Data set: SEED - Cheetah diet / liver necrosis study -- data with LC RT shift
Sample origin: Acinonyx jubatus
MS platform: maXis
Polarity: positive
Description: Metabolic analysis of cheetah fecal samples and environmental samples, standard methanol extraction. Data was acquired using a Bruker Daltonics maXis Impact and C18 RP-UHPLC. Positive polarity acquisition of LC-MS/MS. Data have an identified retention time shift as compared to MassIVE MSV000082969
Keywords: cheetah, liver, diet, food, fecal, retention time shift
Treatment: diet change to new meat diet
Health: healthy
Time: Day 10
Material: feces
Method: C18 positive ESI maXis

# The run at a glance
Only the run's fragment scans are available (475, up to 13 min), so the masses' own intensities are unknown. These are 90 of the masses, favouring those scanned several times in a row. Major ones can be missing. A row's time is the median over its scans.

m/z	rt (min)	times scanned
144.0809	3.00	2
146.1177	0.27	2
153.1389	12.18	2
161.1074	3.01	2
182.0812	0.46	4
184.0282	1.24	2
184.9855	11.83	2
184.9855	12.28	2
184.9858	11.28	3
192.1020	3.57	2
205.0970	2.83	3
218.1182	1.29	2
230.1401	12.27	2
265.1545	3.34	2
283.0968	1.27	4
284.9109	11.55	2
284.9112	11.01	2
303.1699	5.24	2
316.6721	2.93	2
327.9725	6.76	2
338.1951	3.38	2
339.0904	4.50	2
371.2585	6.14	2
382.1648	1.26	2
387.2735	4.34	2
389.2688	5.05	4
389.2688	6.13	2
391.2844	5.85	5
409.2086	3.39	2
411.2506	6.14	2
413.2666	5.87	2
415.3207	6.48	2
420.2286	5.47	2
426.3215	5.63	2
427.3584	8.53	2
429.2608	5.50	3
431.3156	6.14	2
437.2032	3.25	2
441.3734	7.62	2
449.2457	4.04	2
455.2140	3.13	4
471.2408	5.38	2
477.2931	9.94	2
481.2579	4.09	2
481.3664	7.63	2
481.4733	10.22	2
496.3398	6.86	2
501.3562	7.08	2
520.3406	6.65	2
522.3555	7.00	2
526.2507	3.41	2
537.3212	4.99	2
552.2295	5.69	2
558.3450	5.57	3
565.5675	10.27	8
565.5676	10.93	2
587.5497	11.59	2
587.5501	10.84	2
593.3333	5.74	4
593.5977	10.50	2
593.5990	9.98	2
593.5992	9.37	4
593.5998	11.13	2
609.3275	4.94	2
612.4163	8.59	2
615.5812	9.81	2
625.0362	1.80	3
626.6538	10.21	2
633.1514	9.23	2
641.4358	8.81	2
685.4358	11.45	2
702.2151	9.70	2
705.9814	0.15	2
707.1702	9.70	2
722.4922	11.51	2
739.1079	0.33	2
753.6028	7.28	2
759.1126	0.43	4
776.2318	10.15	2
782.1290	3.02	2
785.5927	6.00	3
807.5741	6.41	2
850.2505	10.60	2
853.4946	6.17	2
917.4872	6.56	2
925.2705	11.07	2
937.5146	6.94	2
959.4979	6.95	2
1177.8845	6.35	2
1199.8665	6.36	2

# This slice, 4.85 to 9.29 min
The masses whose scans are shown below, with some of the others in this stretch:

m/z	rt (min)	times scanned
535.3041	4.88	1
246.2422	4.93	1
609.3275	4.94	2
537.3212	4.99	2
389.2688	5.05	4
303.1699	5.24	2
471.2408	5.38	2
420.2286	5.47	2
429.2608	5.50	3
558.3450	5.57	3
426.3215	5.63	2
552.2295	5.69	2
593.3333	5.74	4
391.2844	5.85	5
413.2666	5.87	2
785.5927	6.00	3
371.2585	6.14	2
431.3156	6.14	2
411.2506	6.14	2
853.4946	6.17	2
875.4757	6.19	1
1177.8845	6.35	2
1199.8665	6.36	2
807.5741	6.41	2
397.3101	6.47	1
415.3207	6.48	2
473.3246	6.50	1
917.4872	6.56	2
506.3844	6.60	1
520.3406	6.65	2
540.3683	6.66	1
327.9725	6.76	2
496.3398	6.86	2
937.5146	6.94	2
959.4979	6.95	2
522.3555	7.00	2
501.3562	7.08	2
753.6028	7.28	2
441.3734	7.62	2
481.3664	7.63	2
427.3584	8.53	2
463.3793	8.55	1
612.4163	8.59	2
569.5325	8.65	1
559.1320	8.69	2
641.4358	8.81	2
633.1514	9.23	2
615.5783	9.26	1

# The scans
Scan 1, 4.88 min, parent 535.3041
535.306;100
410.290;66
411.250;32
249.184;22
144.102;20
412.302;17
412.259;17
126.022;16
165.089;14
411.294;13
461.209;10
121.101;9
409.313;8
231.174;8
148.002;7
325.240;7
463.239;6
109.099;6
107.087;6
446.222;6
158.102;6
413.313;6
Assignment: C25H47N2O8S+; most likely C25H46N2O8S as [M+H]+. No structure assigned. A better scan would help confirm this.
Fragment ions:
121.101: C9H13+
126.022: C2H8NO3S+
144.102: C7H14NO2+
231.174: C16H23O+
325.240: C22H31NO+•
410.290: C23H40NO5+ (loss of C2H7NO3S)
411.250: C21H35N2O6+
412.259: C21H36N2O6+•
446.222: C21H36NO7S+ (loss of C4H11NO)
461.209: C21H35NO8S+•
535.306: C25H47N2O8S+ (precursor)
Chance of each structure for C25H46N2O8S [M+H]+:
C[N+](C)(C)CC(CC(=O)[O-])OC(=O)CCCCCCCC=CCCCCCC(=O)NCCS(=O)(=O)O (in silico), p=0.16
other, p=0.84

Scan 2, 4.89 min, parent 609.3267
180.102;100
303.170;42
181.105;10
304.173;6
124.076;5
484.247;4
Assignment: C33H45N4O7+; most likely C33H44N4O7 as [M+H]+. No structure assigned.
Fragment ions:
124.076: C7H10NO+
180.102: C10H14NO2+
303.170: C17H23N2O3+

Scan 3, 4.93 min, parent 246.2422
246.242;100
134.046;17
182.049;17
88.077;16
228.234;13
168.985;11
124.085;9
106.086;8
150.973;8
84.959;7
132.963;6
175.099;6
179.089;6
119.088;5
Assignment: Tentative composition C14H32NO2+. A better scan would help confirm this.

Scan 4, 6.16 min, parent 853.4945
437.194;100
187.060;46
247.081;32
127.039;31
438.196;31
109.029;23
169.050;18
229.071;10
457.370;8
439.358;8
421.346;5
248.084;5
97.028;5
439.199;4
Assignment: C45H73O15+; most likely C45H72O15 as [M+H]+. No structure assigned.
Fragment ions:
97.028: C5H5O2+
109.029: C6H5O2+
127.039: C6H7O3+
169.050: C8H9O4+
187.060: C8H11O5+
229.071: C10H13O6+
247.081: C10H15O7+
421.346: C30H45O+
439.358: C30H47O2+
457.370: C30H49O3+

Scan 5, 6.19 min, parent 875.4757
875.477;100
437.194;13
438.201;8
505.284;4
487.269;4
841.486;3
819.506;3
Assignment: Elutes with scan 4, and together they fit one molecule, C45H72O15, as [M+H]+ there and [M+Na]+ here. So this ion is probably C45H72NaO15+.
Fragment ions:
437.194: C24H30NaO6+
438.201: C24H31NaO6+•
875.477: C45H72NaO15+ (precursor)

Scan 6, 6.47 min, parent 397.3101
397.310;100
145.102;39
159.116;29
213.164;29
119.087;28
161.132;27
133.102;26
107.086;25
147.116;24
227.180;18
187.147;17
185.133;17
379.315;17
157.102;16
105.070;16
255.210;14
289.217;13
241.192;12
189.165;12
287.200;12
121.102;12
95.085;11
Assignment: C27H41O2+; most likely C27H44O4 as [M+H-2H2O]+. No structure assigned.
Fragment ions:
95.085: C7H11+
105.070: C8H9+
107.086: C8H11+
121.102: C9H13+
133.102: C10H13+
145.102: C11H13+
147.116: C11H15+
157.102: C12H13+
185.133: C14H17+
213.164: C16H21+ (loss of C11H20O2)
227.180: C17H23+ (loss of C10H18O2)
287.200: C19H27O2+ (loss of C8H14)
289.217: C19H29O2+ (loss of C8H12)
397.310: C27H41O2+ (precursor)

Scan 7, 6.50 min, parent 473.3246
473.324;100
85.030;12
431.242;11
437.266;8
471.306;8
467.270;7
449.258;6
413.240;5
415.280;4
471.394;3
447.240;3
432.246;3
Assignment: Composition C27H46NaO5+; not identified further. A better scan would help confirm this.

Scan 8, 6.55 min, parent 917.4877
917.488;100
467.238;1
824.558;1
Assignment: Tentative composition C47H74NaO16+. A better scan would help confirm this.
Fragment ions:
467.238: C35H31O+
917.488: C47H74NaO16+ (precursor)

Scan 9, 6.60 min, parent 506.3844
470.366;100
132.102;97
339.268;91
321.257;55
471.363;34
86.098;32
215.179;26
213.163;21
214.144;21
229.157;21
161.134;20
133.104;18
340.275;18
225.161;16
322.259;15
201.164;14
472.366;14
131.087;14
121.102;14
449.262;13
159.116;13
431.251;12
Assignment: Composition C30H52NO5+; not identified further.

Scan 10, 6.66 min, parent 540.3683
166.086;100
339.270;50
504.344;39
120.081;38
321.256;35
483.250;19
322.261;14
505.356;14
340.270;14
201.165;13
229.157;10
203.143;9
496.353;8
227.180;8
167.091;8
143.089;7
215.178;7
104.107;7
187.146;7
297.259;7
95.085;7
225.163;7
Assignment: Tentatively Phe-DCA, CC(CCC(=O)NC(Cc1ccccc1)C(=O)O)C1CCC2C3CCC4CC(O)CCC4(C)C3CC(O)C12C (C33H49NO5, [M+H]+).

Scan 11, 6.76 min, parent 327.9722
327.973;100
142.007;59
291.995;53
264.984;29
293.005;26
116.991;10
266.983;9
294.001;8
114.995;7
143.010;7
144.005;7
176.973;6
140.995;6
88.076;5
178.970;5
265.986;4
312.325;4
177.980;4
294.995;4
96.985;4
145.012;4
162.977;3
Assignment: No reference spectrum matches. No formula scored well. Precursor loses HCl to 291.995. Small ions: 88.076 C4H10NO+.

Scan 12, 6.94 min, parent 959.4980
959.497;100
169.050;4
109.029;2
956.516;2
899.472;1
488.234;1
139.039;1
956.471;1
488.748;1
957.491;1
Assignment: C49H76NaO17+; most likely C49H76O17 as [M+Na]+. No structure assigned. This ion alone may not settle the call.
Fragment ions:
109.029: C6H5O2+
139.039: C7H7O3+
169.050: C8H9O4+

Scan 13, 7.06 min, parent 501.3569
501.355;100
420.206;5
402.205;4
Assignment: Tentative composition C29H50NaO5+. A better scan would help confirm this.

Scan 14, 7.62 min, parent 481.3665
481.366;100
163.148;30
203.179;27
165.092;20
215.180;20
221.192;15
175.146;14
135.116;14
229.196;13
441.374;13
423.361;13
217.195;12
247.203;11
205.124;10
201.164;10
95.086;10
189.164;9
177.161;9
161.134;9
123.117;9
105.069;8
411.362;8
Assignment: C30H50NaO3+; most likely C30H50O3 as [M+Na]+. No structure assigned. A better scan would help confirm this.
Fragment ions:
95.086: C7H11+
105.069: C8H9+
123.117: C9H15+
135.116: C10H15+
161.134: C12H17+
163.148: C12H19+
165.092: C10H13O2+
189.164: C14H21+
201.164: C15H21+
205.124: C13H17O2+
215.180: C16H23+
217.195: C16H25+
229.196: C17H25+
247.203: C15H28NaO+
423.361: C28H48NaO+ (loss of C2H2O2)
441.374: C30H49O2+ (loss of HNaO)
481.366: C30H50NaO3+ (precursor)

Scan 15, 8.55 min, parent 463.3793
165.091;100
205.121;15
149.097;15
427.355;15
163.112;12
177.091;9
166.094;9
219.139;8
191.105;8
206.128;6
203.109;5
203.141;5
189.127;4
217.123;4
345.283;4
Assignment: Tentative composition C29H51O4+. This ion alone may not settle the call.
Fragment ions:
149.097: C10H13O+
163.112: C11H15O+
165.091: C10H13O2+
177.091: C11H13O2+
189.127: C13H17O+
217.123: C14H17O2+
219.139: C14H19O2+

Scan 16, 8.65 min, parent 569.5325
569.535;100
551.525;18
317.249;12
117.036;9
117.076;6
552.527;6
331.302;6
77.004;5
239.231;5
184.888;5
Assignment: Reads as inorganic or metal-containing ion. A better scan would help confirm this.

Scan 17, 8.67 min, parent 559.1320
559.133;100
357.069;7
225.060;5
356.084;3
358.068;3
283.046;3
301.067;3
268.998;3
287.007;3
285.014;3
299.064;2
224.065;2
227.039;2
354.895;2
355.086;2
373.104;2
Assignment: Reads as siloxane background ion. A better scan would help confirm this.

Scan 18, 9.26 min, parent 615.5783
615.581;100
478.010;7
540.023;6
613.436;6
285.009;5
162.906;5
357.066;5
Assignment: Composition C38H76N2NaO2+; not identified further. This ion alone may not settle the call.

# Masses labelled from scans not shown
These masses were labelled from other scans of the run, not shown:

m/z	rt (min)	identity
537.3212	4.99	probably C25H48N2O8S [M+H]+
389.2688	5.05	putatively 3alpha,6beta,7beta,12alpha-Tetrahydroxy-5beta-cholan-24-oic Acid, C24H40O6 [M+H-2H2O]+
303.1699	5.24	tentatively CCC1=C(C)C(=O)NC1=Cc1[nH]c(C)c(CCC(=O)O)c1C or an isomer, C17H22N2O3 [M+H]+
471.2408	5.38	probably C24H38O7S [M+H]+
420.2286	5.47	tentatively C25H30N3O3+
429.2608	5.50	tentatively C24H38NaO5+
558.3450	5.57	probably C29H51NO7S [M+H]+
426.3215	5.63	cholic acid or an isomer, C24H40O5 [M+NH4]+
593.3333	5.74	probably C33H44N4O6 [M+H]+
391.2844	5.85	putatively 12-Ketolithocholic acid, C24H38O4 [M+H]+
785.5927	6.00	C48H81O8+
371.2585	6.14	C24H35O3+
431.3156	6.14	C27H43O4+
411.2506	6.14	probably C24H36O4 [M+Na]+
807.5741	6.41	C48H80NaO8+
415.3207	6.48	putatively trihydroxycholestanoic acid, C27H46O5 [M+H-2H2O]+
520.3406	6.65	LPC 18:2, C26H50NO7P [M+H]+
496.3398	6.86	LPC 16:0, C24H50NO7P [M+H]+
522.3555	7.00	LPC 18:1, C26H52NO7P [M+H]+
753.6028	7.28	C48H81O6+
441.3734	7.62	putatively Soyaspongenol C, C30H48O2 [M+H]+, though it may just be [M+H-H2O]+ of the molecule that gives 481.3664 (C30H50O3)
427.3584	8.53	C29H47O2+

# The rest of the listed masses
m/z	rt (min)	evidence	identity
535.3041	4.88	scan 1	probably C25H46N2O8S [M+H]+
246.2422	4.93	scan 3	tentatively C14H32NO2+
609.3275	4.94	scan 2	probably C33H44N4O7 [M+H]+
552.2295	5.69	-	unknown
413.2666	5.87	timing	probably [M+Na]+ of the molecule that gives 391.2844 (putatively 12-Ketolithocholic acid)
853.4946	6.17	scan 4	probably C45H72O15 [M+H]+
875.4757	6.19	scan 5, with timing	probably [M+Na]+ of the molecule that gives 853.4946 (C45H72O15)
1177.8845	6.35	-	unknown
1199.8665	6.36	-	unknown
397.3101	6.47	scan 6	probably C27H44O4 [M+H-2H2O]+
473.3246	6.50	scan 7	probably C27H46NaO5+
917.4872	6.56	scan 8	tentatively C47H74NaO16+
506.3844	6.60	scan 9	probably C30H52NO5+
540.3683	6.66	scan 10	tentatively Phe-DCA, C33H49NO5 [M+H]+
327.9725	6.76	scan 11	unknown
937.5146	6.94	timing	probably [M+H]+ of the molecule that gives 959.4979 (C49H76O17)
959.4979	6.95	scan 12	probably C49H76O17 [M+Na]+
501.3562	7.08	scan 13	tentatively C29H50NaO5+
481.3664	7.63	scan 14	probably C30H50O3 [M+Na]+
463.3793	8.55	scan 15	tentatively C29H51O4+
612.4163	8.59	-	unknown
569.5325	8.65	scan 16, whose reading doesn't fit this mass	unknown
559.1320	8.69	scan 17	probably a siloxane background ion
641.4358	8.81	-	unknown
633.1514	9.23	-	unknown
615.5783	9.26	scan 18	probably C38H76N2NaO2+

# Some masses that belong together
- At 5.85 min, 2 masses probably come from one molecule, putatively 12-Ketolithocholic acid (C24H38O4): 391.2844 [M+H]+ and 413.2666 [M+Na]+.
- At 6.17 min, 2 masses probably come from one molecule, C45H72O15: 853.4946 [M+H]+ and 875.4757 [M+Na]+.
- At 6.95 min, 2 masses probably come from one molecule, C49H76O17: 959.4979 [M+Na]+ and 937.5146 [M+H]+.